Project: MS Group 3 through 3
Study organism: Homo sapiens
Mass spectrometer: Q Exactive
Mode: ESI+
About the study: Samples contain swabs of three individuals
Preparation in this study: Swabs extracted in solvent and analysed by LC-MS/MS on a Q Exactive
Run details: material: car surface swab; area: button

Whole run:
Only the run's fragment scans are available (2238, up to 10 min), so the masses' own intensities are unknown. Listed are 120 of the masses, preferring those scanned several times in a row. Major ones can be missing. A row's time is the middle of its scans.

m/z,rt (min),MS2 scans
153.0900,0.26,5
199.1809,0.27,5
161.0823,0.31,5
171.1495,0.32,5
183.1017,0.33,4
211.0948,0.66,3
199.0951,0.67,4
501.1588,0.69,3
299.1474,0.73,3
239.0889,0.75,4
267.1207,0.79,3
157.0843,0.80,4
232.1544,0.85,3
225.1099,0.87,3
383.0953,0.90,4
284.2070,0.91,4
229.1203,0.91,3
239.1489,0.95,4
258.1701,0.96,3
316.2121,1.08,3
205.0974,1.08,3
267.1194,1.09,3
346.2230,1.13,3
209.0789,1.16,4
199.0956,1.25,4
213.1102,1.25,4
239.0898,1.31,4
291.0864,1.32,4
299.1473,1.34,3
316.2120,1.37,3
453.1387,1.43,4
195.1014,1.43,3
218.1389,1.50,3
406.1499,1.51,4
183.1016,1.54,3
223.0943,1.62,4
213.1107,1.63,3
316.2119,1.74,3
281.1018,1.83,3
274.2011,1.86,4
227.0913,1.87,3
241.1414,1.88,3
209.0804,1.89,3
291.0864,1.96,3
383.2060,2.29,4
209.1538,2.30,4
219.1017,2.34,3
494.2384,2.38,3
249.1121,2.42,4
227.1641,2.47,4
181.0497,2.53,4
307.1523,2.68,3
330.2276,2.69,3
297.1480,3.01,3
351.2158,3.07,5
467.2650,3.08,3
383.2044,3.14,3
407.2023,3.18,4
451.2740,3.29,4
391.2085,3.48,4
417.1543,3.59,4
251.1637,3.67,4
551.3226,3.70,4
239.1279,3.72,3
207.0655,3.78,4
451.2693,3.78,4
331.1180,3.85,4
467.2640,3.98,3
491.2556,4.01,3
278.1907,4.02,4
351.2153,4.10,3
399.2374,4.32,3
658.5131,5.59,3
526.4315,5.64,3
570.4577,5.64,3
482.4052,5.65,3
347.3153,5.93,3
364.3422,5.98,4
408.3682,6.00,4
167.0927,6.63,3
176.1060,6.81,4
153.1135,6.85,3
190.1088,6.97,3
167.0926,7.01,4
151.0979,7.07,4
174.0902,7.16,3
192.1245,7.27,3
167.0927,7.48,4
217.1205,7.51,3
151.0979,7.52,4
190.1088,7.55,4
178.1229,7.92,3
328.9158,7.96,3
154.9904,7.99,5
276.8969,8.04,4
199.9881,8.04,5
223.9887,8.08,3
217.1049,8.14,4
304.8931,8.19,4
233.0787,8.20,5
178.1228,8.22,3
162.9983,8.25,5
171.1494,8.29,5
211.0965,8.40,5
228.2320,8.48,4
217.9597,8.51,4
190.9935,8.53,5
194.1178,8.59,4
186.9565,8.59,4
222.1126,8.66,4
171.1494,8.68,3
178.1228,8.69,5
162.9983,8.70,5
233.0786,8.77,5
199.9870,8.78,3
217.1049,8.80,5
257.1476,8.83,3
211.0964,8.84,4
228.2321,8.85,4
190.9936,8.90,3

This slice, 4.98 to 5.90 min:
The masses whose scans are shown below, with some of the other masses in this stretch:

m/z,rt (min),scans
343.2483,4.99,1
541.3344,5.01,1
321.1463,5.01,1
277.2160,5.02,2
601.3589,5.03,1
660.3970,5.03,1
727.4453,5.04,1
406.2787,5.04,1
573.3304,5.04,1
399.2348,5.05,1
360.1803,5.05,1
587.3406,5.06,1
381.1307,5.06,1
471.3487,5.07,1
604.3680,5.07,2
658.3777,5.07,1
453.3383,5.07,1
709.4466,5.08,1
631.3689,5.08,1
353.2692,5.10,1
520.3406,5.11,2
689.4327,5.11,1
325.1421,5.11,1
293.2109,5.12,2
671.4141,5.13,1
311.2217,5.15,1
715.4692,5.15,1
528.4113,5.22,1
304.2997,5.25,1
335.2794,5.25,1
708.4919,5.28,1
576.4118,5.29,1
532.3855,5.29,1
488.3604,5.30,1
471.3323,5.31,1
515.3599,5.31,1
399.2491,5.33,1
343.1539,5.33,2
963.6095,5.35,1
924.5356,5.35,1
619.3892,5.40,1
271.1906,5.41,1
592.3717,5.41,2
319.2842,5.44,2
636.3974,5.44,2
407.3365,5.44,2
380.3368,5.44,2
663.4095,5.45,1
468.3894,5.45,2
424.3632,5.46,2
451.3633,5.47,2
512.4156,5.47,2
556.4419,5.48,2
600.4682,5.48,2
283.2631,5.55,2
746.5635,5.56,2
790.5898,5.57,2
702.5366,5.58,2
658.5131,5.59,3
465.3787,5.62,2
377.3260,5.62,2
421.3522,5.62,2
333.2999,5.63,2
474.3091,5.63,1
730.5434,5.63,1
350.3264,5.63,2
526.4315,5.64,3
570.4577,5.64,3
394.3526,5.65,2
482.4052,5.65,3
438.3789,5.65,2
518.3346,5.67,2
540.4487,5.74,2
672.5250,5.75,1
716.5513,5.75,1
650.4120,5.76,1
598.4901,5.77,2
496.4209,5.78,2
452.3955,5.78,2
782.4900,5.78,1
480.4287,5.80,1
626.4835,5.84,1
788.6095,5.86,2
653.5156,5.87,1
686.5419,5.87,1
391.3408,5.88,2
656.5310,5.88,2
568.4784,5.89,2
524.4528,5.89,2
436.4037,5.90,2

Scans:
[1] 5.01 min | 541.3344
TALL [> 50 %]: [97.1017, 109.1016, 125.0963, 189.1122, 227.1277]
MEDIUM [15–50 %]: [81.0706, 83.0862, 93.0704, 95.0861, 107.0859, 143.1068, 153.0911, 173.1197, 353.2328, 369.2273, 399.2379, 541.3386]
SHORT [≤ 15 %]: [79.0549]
Fragments with one fitting formula: 143.1068 C8H15O2+, 109.1016 C8H13+, 107.0859 C8H11+, 97.1017 C7H13+, 95.0861 C7H11+, 93.0704 C7H9+, 83.0862 C6H11+, 81.0706 C6H9+, 79.0549 C6H7+. Candidate ion formulas, none certain: C27H50NaO9+, score 0.10. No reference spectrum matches.

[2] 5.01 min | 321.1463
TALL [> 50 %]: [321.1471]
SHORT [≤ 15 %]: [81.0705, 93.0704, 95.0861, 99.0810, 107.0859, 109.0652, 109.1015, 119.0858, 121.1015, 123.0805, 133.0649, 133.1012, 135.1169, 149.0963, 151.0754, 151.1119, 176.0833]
Likely formula C19H22O3 ([M+Na]+, ion C19H22NaO3+). (p = 0.83).
Assigned peaks:
- 321.1471 C19H22NaO3+ precursor
- 176.0833 C11H12O2+•
- 151.1119 C10H15O+
- 151.0754 C9H11O2+
- 149.0963 C10H13O+
- 135.1169 C10H15+
- 133.1012 C10H13+
- 133.0649 C9H9O+
- 121.1015 C9H13+
- 119.0858 C9H11+
- 109.1015 C8H13+
- 109.0652 C7H9O+
- 107.0859 C8H11+
- 99.0810 C6H11O+
- 95.0861 C7H11+
- 93.0704 C7H9+
- 81.0705 C6H9+

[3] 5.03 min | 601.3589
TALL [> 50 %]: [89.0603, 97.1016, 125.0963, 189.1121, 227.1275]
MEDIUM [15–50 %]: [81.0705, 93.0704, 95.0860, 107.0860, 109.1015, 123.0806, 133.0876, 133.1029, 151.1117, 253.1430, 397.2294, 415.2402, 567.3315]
Best ion formula, uncertain: C31H53O11+. This ion alone may not settle the call. (p = 0.76).
Assigned peaks:
- 253.1430 C14H21O4+
- 227.1275 C12H19O4+
- 189.1121 C9H17O4+
- 151.1117 C10H15O+
- 109.1015 C8H13+
- 107.0860 C8H11+
- 97.1016 C7H13+
- 95.0860 C7H11+
- 93.0704 C7H9+
- 89.0603 C4H9O2+
- 81.0705 C6H9+

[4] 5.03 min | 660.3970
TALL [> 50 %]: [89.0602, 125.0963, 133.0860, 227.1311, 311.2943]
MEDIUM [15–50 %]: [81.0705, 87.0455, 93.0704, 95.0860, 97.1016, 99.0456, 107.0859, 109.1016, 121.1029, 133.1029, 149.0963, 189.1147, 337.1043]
Fragments with one fitting formula: 149.0963 C10H13O+, 133.0860 C6H13O3+, 109.1016 C8H13+, 107.0859 C8H11+, 97.1016 C7H13+, 95.0860 C7H11+, 93.0704 C7H9+, 89.0602 C4H9O2+, 81.0705 C6H9+. No formula scored well. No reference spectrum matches.

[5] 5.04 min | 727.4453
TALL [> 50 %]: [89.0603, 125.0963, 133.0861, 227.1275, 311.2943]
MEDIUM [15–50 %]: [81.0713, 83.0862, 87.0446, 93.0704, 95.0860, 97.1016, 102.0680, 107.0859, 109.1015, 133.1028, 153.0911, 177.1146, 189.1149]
Fragments with one fitting formula: 133.0861 C6H13O3+, 109.1015 C8H13+, 107.0859 C8H11+, 97.1016 C7H13+, 95.0860 C7H11+, 93.0704 C7H9+, 89.0603 C4H9O2+, 87.0446 C4H7O2+, 83.0862 C6H11+. No formula scored well. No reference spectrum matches.

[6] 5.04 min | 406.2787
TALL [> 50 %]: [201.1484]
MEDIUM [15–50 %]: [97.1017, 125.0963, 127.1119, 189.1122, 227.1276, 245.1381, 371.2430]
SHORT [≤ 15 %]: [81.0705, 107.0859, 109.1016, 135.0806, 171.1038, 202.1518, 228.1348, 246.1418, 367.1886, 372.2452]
Best ion formula, uncertain: C20H40NO7+.
Assigned peaks:
- 371.2430 C20H35O6+ (loss of H2O + NH3)
- 245.1381 C12H21O5+
- 201.1484 C11H21O3+
- 189.1122 C9H17O4+
- 135.0806 C9H11O+
- 127.1119 C8H15O+
- 109.1016 C8H13+
- 107.0859 C8H11+
- 97.1017 C7H13+
- 81.0705 C6H9+

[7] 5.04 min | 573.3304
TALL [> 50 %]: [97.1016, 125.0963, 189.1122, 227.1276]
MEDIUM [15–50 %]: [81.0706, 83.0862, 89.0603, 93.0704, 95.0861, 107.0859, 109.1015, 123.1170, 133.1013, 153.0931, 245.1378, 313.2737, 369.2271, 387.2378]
Fragments with one fitting formula: 133.1013 C10H13+, 123.1170 C9H15+, 109.1015 C8H13+, 107.0859 C8H11+, 97.1016 C7H13+, 95.0861 C7H11+, 93.0704 C7H9+, 89.0603 C4H9O2+, 83.0862 C6H11+, 81.0706 C6H9+. No formula scored well. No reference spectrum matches.

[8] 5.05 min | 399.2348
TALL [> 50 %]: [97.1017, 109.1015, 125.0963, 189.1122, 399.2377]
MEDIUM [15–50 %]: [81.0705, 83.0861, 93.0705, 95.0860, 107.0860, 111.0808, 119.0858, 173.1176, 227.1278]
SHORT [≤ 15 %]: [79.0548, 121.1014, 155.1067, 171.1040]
Fragments with one fitting formula: 173.1176 C9H17O3+, 121.1014 C9H13+, 119.0858 C9H11+, 111.0808 C7H11O+, 109.1015 C8H13+, 107.0860 C8H11+, 97.1017 C7H13+, 95.0860 C7H11+, 93.0705 C7H9+, 83.0861 C6H11+, 81.0705 C6H9+, 79.0548 C6H7+. No formula scored well. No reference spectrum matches.

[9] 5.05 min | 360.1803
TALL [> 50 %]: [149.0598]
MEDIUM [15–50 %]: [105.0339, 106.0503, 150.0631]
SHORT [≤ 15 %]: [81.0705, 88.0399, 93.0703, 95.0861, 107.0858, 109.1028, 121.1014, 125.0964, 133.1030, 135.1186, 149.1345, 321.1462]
Fragments with one fitting formula: 121.1014 C9H13+, 107.0858 C8H11+, 106.0503 C3H8NO3+, 95.0861 C7H11+, 81.0705 C6H9+. No formula scored well. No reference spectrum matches.

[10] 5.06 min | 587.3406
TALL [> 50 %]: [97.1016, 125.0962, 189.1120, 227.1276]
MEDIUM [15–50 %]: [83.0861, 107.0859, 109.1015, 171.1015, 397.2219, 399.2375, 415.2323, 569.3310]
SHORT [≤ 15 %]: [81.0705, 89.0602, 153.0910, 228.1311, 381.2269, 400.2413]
Best ion formula, uncertain: C30H51O11+.
Assigned peaks:
- 569.3310 C30H49O10+ (loss of H2O)
- 415.2323 C21H35O8+
- 399.2375 C21H35O7+
- 397.2219 C21H33O7+
- 381.2269 C21H33O6+
- 227.1276 C12H19O4+
- 189.1120 C9H17O4+
- 171.1015 C9H15O3+
- 153.0910 C9H13O2+
- 109.1015 C8H13+
- 107.0859 C8H11+
- 97.1016 C7H13+
- 89.0602 C4H9O2+
- 83.0861 C6H11+
- 81.0705 C6H9+

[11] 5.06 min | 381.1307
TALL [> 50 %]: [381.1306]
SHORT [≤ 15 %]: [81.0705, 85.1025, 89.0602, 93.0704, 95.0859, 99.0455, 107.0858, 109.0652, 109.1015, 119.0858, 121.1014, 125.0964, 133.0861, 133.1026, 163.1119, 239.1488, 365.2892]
Best ion formula, uncertain: C20H22NaO6+. This scan alone may not settle the call. (p = 0.76).
Assigned peaks:
- 381.1306 C20H22NaO6+ precursor
- 163.1119 C11H15O+
- 133.0861 C6H13O3+
- 121.1014 C9H13+
- 119.0858 C9H11+
- 109.1015 C8H13+
- 109.0652 C7H9O+
- 107.0858 C8H11+
- 95.0859 C7H11+
- 93.0704 C7H9+
- 89.0602 C4H9O2+
- 81.0705 C6H9+
Structure candidates for C20H22O6 [M+Na]+, most likely first:
- pinoresinol, COc1cc(C2OCC3C(c4ccc(O)c(OC)c4)OCC23)ccc1O 0.20
- none of these 0.80

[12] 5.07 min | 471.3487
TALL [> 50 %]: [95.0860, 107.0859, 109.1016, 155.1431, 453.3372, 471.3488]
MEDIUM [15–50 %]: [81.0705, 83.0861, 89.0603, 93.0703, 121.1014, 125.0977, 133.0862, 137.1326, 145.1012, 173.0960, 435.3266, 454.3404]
Likely formula C30H46O4 ([M+H]+, ion C30H47O4+). (p = 0.82).
Assigned peaks:
- 471.3488 C30H47O4+ precursor
- 453.3372 C30H45O3+ (loss of H2O)
- 435.3266 C30H43O2+ (loss of 2 H2O)
- 173.0960 C12H13O+
- 155.1431 C10H19O+
- 145.1012 C11H13+
- 137.1326 C10H17+
- 121.1014 C9H13+
- 109.1016 C8H13+
- 107.0859 C8H11+
- 95.0860 C7H11+
- 93.0703 C7H9+
- 83.0861 C6H11+
- 81.0705 C6H9+
Structure candidates for C30H46O4 [M+H]+, most likely first:
- CC(C)C(=O)CCC(C)C1CCC2(C)C3=C(C(=O)CC12C)C1(C)CCC(O)C(C)(C)C1CC3=O 0.11
- 11-Keto-beta-boswellic acid, CC1CCC2(C)CCC3(C)C(=CC(=O)C4C5(C)CCC(O)C(C)(C(=O)O)C5CCC43C)C2C1C 0.04
- none of these 0.85

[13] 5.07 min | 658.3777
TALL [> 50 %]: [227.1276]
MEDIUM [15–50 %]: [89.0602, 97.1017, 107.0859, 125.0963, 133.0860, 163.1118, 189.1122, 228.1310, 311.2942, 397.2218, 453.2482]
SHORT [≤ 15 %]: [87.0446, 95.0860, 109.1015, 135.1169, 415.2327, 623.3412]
Precursor loses H2O + NH3 to 623.3412. Fragments with one fitting formula: 135.1169 C10H15+, 133.0860 C6H13O3+, 109.1015 C8H13+, 107.0859 C8H11+, 97.1017 C7H13+, 95.0860 C7H11+, 89.0602 C4H9O2+, 87.0446 C4H7O2+. No formula scored well. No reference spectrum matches.

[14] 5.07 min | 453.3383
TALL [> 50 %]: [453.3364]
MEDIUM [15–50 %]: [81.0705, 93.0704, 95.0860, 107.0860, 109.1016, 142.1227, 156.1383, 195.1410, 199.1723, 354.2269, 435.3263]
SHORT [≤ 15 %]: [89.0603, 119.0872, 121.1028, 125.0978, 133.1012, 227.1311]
Appears at about the same time as scan 12, and together they fit one molecule, C30H46O4, as [M+H]+ there and [M+H-H2O]+ here. That would make the ion C30H45O3+.
Assigned peaks:
- 453.3364 C30H45O3+ precursor
- 435.3263 C30H43O2+ (loss of H2O)
- 133.1012 C10H13+
- 109.1016 C8H13+
- 107.0860 C8H11+
- 95.0860 C7H11+
- 93.0704 C7H9+
- 81.0705 C6H9+

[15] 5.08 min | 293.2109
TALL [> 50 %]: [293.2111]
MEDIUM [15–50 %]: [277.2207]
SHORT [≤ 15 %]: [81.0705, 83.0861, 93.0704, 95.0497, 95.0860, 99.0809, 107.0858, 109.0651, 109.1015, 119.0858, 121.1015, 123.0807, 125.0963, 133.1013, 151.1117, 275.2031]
Ion formula C18H29O3+; adduct and structure open. (p = 1.00). Class: Fatty Acyls.
Assigned peaks:
- 293.2111 C18H29O3+ precursor
- 151.1117 C10H15O+
- 133.1013 C10H13+
- 121.1015 C9H13+
- 119.0858 C9H11+
- 109.1015 C8H13+
- 109.0651 C7H9O+
- 107.0858 C8H11+
- 99.0809 C6H11O+
- 95.0860 C7H11+
- 95.0497 C6H7O+
- 93.0704 C7H9+
- 83.0861 C6H11+
- 81.0705 C6H9+

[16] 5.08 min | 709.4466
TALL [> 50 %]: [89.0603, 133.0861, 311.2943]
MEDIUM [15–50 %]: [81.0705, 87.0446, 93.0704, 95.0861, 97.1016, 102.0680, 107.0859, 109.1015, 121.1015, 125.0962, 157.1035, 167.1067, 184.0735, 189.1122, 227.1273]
Fragments with one fitting formula: 133.0861 C6H13O3+, 121.1015 C9H13+, 109.1015 C8H13+, 107.0859 C8H11+, 97.1016 C7H13+, 95.0861 C7H11+, 93.0704 C7H9+, 89.0603 C4H9O2+, 87.0446 C4H7O2+, 81.0705 C6H9+. No formula scored well. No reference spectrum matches.

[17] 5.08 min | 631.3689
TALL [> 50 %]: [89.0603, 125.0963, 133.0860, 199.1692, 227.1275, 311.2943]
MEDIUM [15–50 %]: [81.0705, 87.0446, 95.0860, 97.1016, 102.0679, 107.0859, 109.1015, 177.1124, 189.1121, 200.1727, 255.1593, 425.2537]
Best ion formula, uncertain: C32H55O12+.
Assigned peaks:
- 425.2537 C23H37O7+
- 311.2943 C20H39O2+
- 255.1593 C14H23O4+
- 227.1275 C12H19O4+
- 199.1692 C12H23O2+
- 189.1121 C9H17O4+
- 177.1124 C8H17O4+
- 133.0860 C6H13O3+
- 109.1015 C8H13+
- 107.0859 C8H11+
- 97.1016 C7H13+
- 95.0860 C7H11+
- 89.0603 C4H9O2+
- 87.0446 C4H7O2+
- 81.0705 C6H9+

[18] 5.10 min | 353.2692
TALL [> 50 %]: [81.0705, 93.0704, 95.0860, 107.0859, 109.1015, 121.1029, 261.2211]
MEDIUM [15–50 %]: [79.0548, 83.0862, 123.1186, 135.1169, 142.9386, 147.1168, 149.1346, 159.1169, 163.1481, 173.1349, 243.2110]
Tentatively the lipid MG 18:3 (C21H36O4, [M+H]+). (p = 0.56).
Assigned peaks:
- 261.2211 C18H29O+ (loss of C3H8O3)
- 243.2110 C18H27+
- 163.1481 C12H19+
- 159.1169 C12H15+
- 147.1168 C11H15+
- 135.1169 C10H15+
- 109.1015 C8H13+
- 107.0859 C8H11+
- 95.0860 C7H11+
- 93.0704 C7H9+
- 83.0862 C6H11+
- 81.0705 C6H9+
- 79.0548 C6H7+

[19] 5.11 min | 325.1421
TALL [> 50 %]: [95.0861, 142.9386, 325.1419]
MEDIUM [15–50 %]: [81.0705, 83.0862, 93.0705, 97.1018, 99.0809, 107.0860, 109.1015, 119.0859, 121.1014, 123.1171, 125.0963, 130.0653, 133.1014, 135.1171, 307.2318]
Fragments with one fitting formula: 135.1171 C10H15+, 133.1014 C10H13+, 130.0653 C9H8N+, 123.1171 C9H15+, 121.1014 C9H13+, 119.0859 C9H11+, 109.1015 C8H13+, 107.0860 C8H11+, 99.0809 C6H11O+, 97.1018 C7H13+, 95.0861 C7H11+, 93.0705 C7H9+, 83.0862 C6H11+, 81.0705 C6H9+. No formula scored well. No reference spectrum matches.

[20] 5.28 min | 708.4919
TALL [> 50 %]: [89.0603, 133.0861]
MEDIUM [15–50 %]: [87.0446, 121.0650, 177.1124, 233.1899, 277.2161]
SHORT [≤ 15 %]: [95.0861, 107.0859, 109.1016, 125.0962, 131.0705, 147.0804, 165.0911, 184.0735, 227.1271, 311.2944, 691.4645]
[M+NH4]+ of C36H66O12; best candidate, uncertain: Octoxynol-11, CC(C)(C)CC(C)(C)c1ccc(OCCOCCOCCOCCOCCOCCOCCOCCOCCOCCOCCO)cc1. (p = 0.55).
Assigned peaks:
- 691.4645 C36H67O12+ (loss of NH3)
- 311.2944 C20H39O2+
- 277.2161 C18H29O2+
- 233.1899 C16H25O+
- 177.1124 C8H17O4+
- 165.0911 C10H13O2+
- 147.0804 C10H11O+
- 133.0861 C6H13O3+
- 131.0705 C6H11O3+
- 121.0650 C8H9O+
- 109.1016 C8H13+
- 107.0859 C8H11+
- 95.0861 C7H11+
- 89.0603 C4H9O2+
- 87.0446 C4H7O2+
Structure candidates for C36H66O12 [M+NH4]+, most likely first:
- Octoxynol-11, CC(C)(C)CC(C)(C)c1ccc(OCCOCCOCCOCCOCCOCCOCCOCCOCCOCCOCCO)cc1 0.55
- CCCCCCCCc1ccc(OCCOCCOCCOCCOCCOCCOCCOCCOCCOCCOCCO)cc1 0.08
- none of these 0.37

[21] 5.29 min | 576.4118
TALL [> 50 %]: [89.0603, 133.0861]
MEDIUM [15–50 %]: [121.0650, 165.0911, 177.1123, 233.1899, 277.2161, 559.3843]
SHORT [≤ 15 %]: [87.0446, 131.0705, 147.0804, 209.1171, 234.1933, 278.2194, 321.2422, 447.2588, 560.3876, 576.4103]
[M+NH4]+ of C30H54O9; best candidate, uncertain: Anapoe-X-114, CC(C)(C)CC(C)(C)c1ccc(OCCOCCOCCOCCOCCOCCOCCOCCO)cc1. (p = 0.52).
Assigned peaks:
- 576.4103 C30H58NO9+ precursor
- 559.3843 C30H55O9+ (loss of NH3)
- 447.2588 C22H39O9+
- 277.2161 C18H29O2+
- 233.1899 C16H25O+
- 209.1171 C12H17O3+
- 177.1123 C8H17O4+
- 165.0911 C10H13O2+
- 147.0804 C10H11O+
- 133.0861 C6H13O3+
- 131.0705 C6H11O3+
- 121.0650 C8H9O+
- 89.0603 C4H9O2+
- 87.0446 C4H7O2+
Structure candidates for C30H54O9 [M+NH4]+, most likely first:
- Anapoe-X-114, CC(C)(C)CC(C)(C)c1ccc(OCCOCCOCCOCCOCCOCCOCCOCCO)cc1 0.52
- CCCCCCCCc1ccc(OCCOCCOCCOCCOCCOCCOCCOCCO)cc1 0.11
- none of these 0.37

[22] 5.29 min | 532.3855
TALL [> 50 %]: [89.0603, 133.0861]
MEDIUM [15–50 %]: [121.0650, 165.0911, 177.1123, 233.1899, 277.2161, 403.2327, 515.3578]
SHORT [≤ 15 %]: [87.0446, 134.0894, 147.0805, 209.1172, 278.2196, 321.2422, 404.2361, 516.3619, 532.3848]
[M+NH4]+ of C28H50O8, probably CC(C)(C)CC(C)(C)c1ccc(OCCOCCOCCOCCOCCOCCOCCO)cc1. (p = 0.70). Class: Benzene and substituted derivatives.
Assigned peaks:
- 532.3848 C28H54NO8+ precursor
- 515.3578 C28H51O8+ (loss of NH3)
- 403.2327 C20H35O8+ (piece *c1ccc(OCCOCCOCCOCCOCCOCCOCCO)cc1)
- 277.2161 C18H29O2+ (piece *CCOCCOc1ccc(C(C)(C)CC(C)(C)C)cc1)
- 233.1899 C16H25O+ (piece *CCOc1ccc(C(C)(C)CC(C)(C)C)cc1)
- 209.1172 C12H17O3+
- 165.0911 C10H13O2+
- 147.0805 C10H11O+
- 121.0650 C8H9O+
- 87.0446 C4H7O2+
Structure candidates for C28H50O8 [M+NH4]+, most likely first:
- CC(C)(C)CC(C)(C)c1ccc(OCCOCCOCCOCCOCCOCCOCCO)cc1 0.70
- none of these 0.30

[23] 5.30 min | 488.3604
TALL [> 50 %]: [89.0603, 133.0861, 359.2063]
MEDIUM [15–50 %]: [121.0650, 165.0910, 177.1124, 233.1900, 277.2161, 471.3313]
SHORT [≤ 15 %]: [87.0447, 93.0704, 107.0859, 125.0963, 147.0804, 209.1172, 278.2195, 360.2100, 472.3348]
[M+NH4]+ of C26H46O7, probably CC(C)(C)CC(C)(C)c1ccc(OCCOCCOCCOCCOCCOCCO)cc1. (p = 0.76). Class: Benzene and substituted derivatives.
Assigned peaks:
- 471.3313 C26H47O7+ (loss of NH3)
- 359.2063 C18H31O7+ (piece *c1ccc(OCCOCCOCCOCCOCCOCCO)cc1)
- 233.1900 C16H25O+ (piece *CCOc1ccc(C(C)(C)CC(C)(C)C)cc1)
- 209.1172 C12H17O3+
- 165.0910 C10H13O2+
- 147.0804 C10H11O+
- 121.0650 C8H9O+
- 107.0859 C8H11+
- 93.0704 C7H9+
- 87.0447 C4H7O2+
Structure candidates for C26H46O7 [M+NH4]+, most likely first:
- CC(C)(C)CC(C)(C)c1ccc(OCCOCCOCCOCCOCCOCCO)cc1 0.76
- none of these 0.24

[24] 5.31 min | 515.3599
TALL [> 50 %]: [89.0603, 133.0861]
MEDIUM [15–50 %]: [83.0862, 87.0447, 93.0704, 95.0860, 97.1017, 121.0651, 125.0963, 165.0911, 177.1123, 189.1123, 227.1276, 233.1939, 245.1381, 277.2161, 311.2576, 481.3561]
Comes out with scan 22, and the two masses fit one molecule, C28H50O8, as [M+NH4]+ there and [M+H]+ here. That would make the ion C28H51O8+.
Assigned peaks:
- 311.2576 C19H35O3+
- 277.2161 C18H29O2+
- 245.1381 C12H21O5+
- 227.1276 C12H19O4+
- 189.1123 C9H17O4+
- 165.0911 C10H13O2+
- 121.0651 C8H9O+
- 97.1017 C7H13+
- 95.0860 C7H11+
- 93.0704 C7H9+
- 87.0447 C4H7O2+
- 83.0862 C6H11+
Structure candidates for C28H50O8 [M+H]+, most likely first:
- CC(C)(C)CC(C)(C)c1ccc(OCCOCCOCCOCCOCCOCCOCCO)cc1 0.44
- none of these 0.56

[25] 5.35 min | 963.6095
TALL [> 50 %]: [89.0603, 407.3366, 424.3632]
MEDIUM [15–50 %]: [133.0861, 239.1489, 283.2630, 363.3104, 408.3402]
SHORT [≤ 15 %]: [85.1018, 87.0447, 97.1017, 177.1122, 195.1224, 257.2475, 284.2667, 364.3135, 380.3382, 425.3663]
Fragments with one fitting formula: 133.0861 C6H13O3+, 89.0603 C4H9O2+, 87.0447 C4H7O2+, 85.1018 C6H13+. No formula scored well. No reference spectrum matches.

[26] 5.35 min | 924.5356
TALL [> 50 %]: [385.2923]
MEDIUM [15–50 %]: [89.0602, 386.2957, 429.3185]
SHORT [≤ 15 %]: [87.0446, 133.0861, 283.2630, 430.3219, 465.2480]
Fragments with one fitting formula: 133.0861 C6H13O3+, 89.0602 C4H9O2+, 87.0446 C4H7O2+. No formula scored well. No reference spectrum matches.

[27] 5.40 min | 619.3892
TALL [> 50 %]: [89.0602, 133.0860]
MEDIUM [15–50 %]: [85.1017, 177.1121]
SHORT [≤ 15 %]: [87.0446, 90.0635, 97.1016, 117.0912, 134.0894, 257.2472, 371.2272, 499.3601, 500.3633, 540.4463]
Fragments with one fitting formula: 133.0860 C6H13O3+, 117.0912 C6H13O2+, 89.0602 C4H9O2+, 87.0446 C4H7O2+, 85.1017 C6H13+. No formula scored well. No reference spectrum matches.

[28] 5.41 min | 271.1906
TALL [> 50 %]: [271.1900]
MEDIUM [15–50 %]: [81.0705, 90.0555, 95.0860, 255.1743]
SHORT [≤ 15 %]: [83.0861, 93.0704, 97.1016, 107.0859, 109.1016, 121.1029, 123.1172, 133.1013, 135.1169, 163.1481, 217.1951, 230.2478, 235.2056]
Best ion formula, uncertain: C15H27O4+. (p = 0.82).
Assigned peaks:
- 271.1900 C15H27O4+ precursor
- 163.1481 C12H19+
- 135.1169 C10H15+
- 133.1013 C10H13+
- 123.1172 C9H15+
- 109.1016 C8H13+
- 107.0859 C8H11+
- 97.1016 C7H13+
- 95.0860 C7H11+
- 93.0704 C7H9+
- 83.0861 C6H11+
- 81.0705 C6H9+

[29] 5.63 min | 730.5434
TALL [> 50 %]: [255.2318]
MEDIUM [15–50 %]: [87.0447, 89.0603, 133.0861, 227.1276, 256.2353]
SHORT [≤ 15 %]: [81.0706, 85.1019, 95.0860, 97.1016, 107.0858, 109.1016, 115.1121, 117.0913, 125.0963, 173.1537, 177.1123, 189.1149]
Fragments with one fitting formula: 133.0861 C6H13O3+, 117.0913 C6H13O2+, 115.1121 C7H15O+, 109.1016 C8H13+, 107.0858 C8H11+, 97.1016 C7H13+, 95.0860 C7H11+, 89.0603 C4H9O2+, 87.0447 C4H7O2+, 85.1019 C6H13+, 81.0706 C6H9+. No formula scored well. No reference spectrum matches.

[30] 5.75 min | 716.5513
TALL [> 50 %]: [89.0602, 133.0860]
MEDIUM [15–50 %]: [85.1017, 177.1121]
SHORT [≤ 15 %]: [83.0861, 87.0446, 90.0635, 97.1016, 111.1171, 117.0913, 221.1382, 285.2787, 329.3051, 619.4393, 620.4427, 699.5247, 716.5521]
[M+NH4]+ of C36H74O12; a weak lead is CCCCCCCCCCCCCCOCCOCCOCCOCCOCCOCCOCCOCCOCCOCCOCCO or something close to it. (p = 0.69). Class: Organooxygen compounds.
Assigned peaks:
- 716.5521 C36H78NO12+ precursor
- 285.2787 C18H37O2+
- 177.1121 C8H17O4+
- 133.0860 C6H13O3+
- 117.0913 C6H13O2+
- 97.1016 C7H13+
- 89.0602 C4H9O2+
- 87.0446 C4H7O2+
- 85.1017 C6H13+

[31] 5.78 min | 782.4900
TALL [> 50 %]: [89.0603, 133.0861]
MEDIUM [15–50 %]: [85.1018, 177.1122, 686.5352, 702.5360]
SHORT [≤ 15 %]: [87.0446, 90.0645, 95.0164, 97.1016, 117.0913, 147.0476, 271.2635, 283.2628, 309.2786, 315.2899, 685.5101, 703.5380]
Best ion formula, uncertain: C35H76NO15S+. (p = 0.68).
Assigned peaks:
- 685.5101 C35H73O12+ (loss of H3NO3S)
- 315.2899 C19H39O3+
- 309.2786 C20H37O2+
- 283.2628 C18H35O2+
- 271.2635 C17H35O2+
- 177.1122 C8H17O4+
- 147.0476 C6H11O2S+
- 133.0861 C6H13O3+
- 117.0913 C6H13O2+
- 97.1016 C7H13+
- 95.0164 C2H7O2S+
- 89.0603 C4H9O2+
- 87.0446 C4H7O2+
- 85.1018 C6H13+
Structure candidates for C35H72O15S [M+NH4]+, most likely first:
- CCCCCCCCCCCCCOCCOCCOCCOCCOCCOCCOCCOCCOCCOCCOCCOS(=O)(=O)O 0.52
- none of these 0.48

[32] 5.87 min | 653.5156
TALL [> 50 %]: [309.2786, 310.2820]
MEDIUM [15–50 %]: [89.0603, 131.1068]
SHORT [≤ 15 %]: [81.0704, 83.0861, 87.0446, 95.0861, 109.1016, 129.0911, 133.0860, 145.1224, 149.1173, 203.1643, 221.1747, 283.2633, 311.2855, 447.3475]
Fragments with one fitting formula: 149.1173 C7H17O3+, 145.1224 C8H17O2+, 133.0860 C6H13O3+, 131.1068 C7H15O2+, 129.0911 C7H13O2+, 95.0861 C7H11+, 89.0603 C4H9O2+. No formula scored well. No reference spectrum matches.

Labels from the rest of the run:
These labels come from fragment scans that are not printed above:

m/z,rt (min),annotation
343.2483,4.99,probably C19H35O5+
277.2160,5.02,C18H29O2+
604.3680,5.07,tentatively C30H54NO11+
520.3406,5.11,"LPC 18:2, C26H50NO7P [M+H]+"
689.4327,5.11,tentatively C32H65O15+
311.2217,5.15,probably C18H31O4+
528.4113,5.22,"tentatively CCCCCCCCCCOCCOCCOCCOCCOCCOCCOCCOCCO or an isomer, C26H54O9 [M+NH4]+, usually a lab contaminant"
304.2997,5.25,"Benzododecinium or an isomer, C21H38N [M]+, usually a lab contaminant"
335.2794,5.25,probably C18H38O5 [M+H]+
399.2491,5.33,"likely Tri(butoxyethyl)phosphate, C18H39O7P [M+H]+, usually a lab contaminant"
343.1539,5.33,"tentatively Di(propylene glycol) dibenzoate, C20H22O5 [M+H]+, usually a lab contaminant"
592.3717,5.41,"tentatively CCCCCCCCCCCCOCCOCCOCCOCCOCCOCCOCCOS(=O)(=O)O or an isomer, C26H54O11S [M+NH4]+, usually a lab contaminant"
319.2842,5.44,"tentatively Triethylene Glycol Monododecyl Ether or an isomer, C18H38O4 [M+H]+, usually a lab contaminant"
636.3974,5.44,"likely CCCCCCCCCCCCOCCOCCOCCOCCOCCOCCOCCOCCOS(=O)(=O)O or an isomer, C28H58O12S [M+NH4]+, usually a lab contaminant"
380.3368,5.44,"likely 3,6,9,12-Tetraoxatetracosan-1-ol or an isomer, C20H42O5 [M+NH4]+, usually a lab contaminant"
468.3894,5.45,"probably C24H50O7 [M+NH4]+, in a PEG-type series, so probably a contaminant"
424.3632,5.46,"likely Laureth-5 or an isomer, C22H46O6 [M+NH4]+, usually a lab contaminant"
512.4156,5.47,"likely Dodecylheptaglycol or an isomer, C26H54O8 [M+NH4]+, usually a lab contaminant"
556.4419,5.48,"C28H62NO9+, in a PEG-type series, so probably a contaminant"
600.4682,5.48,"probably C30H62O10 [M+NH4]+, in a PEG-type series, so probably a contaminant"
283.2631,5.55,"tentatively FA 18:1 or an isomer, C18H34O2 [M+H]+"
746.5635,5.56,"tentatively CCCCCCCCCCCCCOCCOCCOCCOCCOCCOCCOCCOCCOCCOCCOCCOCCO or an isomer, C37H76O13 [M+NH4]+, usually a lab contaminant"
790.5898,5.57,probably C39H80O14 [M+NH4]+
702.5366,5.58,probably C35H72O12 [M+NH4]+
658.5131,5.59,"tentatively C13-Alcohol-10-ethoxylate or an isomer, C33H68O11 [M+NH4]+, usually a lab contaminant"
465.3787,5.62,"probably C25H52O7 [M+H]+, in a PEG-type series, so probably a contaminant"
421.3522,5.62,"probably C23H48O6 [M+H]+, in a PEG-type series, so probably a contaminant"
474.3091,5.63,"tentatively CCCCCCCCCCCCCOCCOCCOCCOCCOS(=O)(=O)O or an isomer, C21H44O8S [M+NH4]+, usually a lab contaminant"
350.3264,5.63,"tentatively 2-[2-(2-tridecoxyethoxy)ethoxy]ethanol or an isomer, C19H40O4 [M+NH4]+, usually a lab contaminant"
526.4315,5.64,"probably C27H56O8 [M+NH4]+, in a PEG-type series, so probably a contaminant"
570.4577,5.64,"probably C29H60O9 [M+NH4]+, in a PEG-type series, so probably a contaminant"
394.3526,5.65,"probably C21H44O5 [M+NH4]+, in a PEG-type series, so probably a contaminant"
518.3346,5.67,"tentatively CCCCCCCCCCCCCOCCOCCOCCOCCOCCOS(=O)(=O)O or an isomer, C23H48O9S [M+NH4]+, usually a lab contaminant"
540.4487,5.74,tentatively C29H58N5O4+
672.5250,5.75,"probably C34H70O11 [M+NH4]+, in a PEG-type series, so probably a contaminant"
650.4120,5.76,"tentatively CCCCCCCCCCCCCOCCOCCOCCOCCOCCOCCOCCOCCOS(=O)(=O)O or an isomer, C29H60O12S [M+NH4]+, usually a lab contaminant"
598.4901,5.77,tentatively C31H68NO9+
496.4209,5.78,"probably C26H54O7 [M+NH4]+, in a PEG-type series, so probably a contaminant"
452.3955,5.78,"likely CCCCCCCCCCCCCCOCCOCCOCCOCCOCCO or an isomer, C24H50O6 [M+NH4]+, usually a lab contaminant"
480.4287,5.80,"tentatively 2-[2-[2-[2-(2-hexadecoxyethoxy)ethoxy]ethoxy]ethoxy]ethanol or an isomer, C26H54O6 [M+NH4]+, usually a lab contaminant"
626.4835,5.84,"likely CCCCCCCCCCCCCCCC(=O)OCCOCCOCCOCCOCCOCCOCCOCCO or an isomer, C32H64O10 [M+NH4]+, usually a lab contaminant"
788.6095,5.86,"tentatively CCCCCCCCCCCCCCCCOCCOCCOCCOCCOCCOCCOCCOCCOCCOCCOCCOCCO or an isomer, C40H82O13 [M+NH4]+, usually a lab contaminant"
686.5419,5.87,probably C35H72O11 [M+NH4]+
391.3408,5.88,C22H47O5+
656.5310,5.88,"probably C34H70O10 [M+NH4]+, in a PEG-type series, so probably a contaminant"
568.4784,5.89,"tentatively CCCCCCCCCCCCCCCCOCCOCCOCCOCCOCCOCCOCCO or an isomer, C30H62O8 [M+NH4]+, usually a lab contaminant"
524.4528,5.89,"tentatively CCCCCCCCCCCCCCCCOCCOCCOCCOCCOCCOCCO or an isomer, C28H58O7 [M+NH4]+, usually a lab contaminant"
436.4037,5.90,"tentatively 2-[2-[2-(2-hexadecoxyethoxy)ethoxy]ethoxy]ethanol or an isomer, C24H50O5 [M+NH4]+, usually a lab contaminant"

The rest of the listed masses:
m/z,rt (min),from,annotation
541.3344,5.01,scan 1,unknown
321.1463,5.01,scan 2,probably C19H22O3 [M+Na]+
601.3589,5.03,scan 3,tentatively C31H53O11+
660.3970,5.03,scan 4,unknown
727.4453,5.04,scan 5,unknown
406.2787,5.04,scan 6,tentatively C20H40NO7+
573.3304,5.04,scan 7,unknown
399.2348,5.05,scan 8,unknown
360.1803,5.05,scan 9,unknown
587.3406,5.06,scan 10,tentatively C30H51O11+
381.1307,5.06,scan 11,tentatively C20H22NaO6+
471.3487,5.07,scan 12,probably C30H46O4 [M+H]+
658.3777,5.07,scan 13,unknown
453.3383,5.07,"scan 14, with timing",probably [M+H-H2O]+ of the molecule that gives 471.3487 (C30H46O4)
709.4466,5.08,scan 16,unknown
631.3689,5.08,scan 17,tentatively C32H55O12+
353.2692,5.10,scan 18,"tentatively MG 18:3, C21H36O4 [M+H]+"
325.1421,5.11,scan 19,unknown
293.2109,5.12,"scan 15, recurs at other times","C18H29O3+ (perhaps background, or a peak's tail)"
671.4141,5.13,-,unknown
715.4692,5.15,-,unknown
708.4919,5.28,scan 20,"tentatively Octoxynol-11, C36H66O12 [M+NH4]+, usually a lab contaminant"
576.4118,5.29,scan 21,"tentatively Anapoe-X-114, C30H54O9 [M+NH4]+, usually a lab contaminant"
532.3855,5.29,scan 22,"likely CC(C)(C)CC(C)(C)c1ccc(OCCOCCOCCOCCOCCOCCOCCO)cc1, C28H50O8 [M+NH4]+, usually a lab contaminant"
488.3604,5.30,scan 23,"likely CC(C)(C)CC(C)(C)c1ccc(OCCOCCOCCOCCOCCOCCO)cc1, C26H46O7 [M+NH4]+, usually a lab contaminant"
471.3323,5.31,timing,"probably [M+H]+ of the molecule that gives 488.3604 (C26H46O7), usually a lab contaminant"
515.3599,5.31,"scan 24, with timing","probably [M+H]+ of the molecule that gives 532.3855 (C28H50O8), usually a lab contaminant"
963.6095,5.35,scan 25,unknown
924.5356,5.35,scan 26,unknown
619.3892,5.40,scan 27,unknown
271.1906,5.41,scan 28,tentatively C15H27O4+
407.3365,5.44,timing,"probably [M+H]+ of the molecule that gives 424.3632 (likely Laureth-5 or an isomer), usually a lab contaminant"
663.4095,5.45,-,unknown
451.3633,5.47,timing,"probably [M+H]+ of the molecule that gives 468.3894 (C24H50O7), in a PEG-type series, so probably a contaminant"
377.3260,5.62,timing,"probably [M+H]+ of the molecule that gives 394.3526 (C21H44O5), in a PEG-type series, so probably a contaminant"
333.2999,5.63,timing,"probably [M+H]+ of the molecule that gives 350.3264 (tentatively 2-[2-(2-tridecoxyethoxy)ethoxy]ethanol or an isomer), usually a lab contaminant"
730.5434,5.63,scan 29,unknown
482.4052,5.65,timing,"probably [M+NH4]+ of the molecule that gives 465.3787 (C25H52O7), in a PEG-type series, so probably a contaminant"
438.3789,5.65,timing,"probably [M+NH4]+ of the molecule that gives 421.3522 (C23H48O6), in a PEG-type series, so probably a contaminant"
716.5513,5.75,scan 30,"tentatively CCCCCCCCCCCCCCOCCOCCOCCOCCOCCOCCOCCOCCOCCOCCOCCO or an isomer, C36H74O12 [M+NH4]+, usually a lab contaminant"
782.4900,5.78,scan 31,"tentatively C35H76NO15S+, in a PEG-type series, so probably a contaminant"
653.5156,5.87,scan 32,unknown

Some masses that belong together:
- At 5.07 min, 2 masses probably come from one molecule, C30H46O4: 471.3487 [M+H]+ and 453.3383 [M+H-H2O]+.
- At 5.29 min, 2 masses probably come from one molecule, likely CC(C)(C)CC(C)(C)c1ccc(OCCOCCOCCOCCOCCOCCOCCO)cc1 (C28H50O8), usually a lab contaminant: 532.3855 [M+NH4]+ and 515.3599 [M+H]+.
- At 5.30 min, 2 masses probably come from one molecule, likely CC(C)(C)CC(C)(C)c1ccc(OCCOCCOCCOCCOCCOCCO)cc1 (C26H46O7), usually a lab contaminant: 488.3604 [M+NH4]+ and 471.3323 [M+H]+.
- At 5.45 min, 2 masses probably come from one molecule, C24H50O7, in a PEG-type series, so probably a contaminant: 468.3894 [M+NH4]+ and 451.3633 [M+H]+.
- At 5.46 min, 2 masses probably come from one molecule, likely Laureth-5 or an isomer (C22H46O6), usually a lab contaminant: 424.3632 [M+NH4]+ and 407.3365 [M+H]+.
- At 5.62 min, 2 masses probably come from one molecule, C25H52O7, in a PEG-type series, so probably a contaminant: 465.3787 [M+H]+ and 482.4052 [M+NH4]+.
- At 5.62 min, 2 masses probably come from one molecule, C23H48O6, in a PEG-type series, so probably a contaminant: 421.3522 [M+H]+ and 438.3789 [M+NH4]+.
- At 5.63 min, 2 masses probably come from one molecule, tentatively 2-[2-(2-tridecoxyethoxy)ethoxy]ethanol or an isomer (C19H40O4), usually a lab contaminant: 350.3264 [M+NH4]+ and 333.2999 [M+H]+.
- At 5.65 min, 2 masses probably come from one molecule, C21H44O5, in a PEG-type series, so probably a contaminant: 394.3526 [M+NH4]+ and 377.3260 [M+H]+.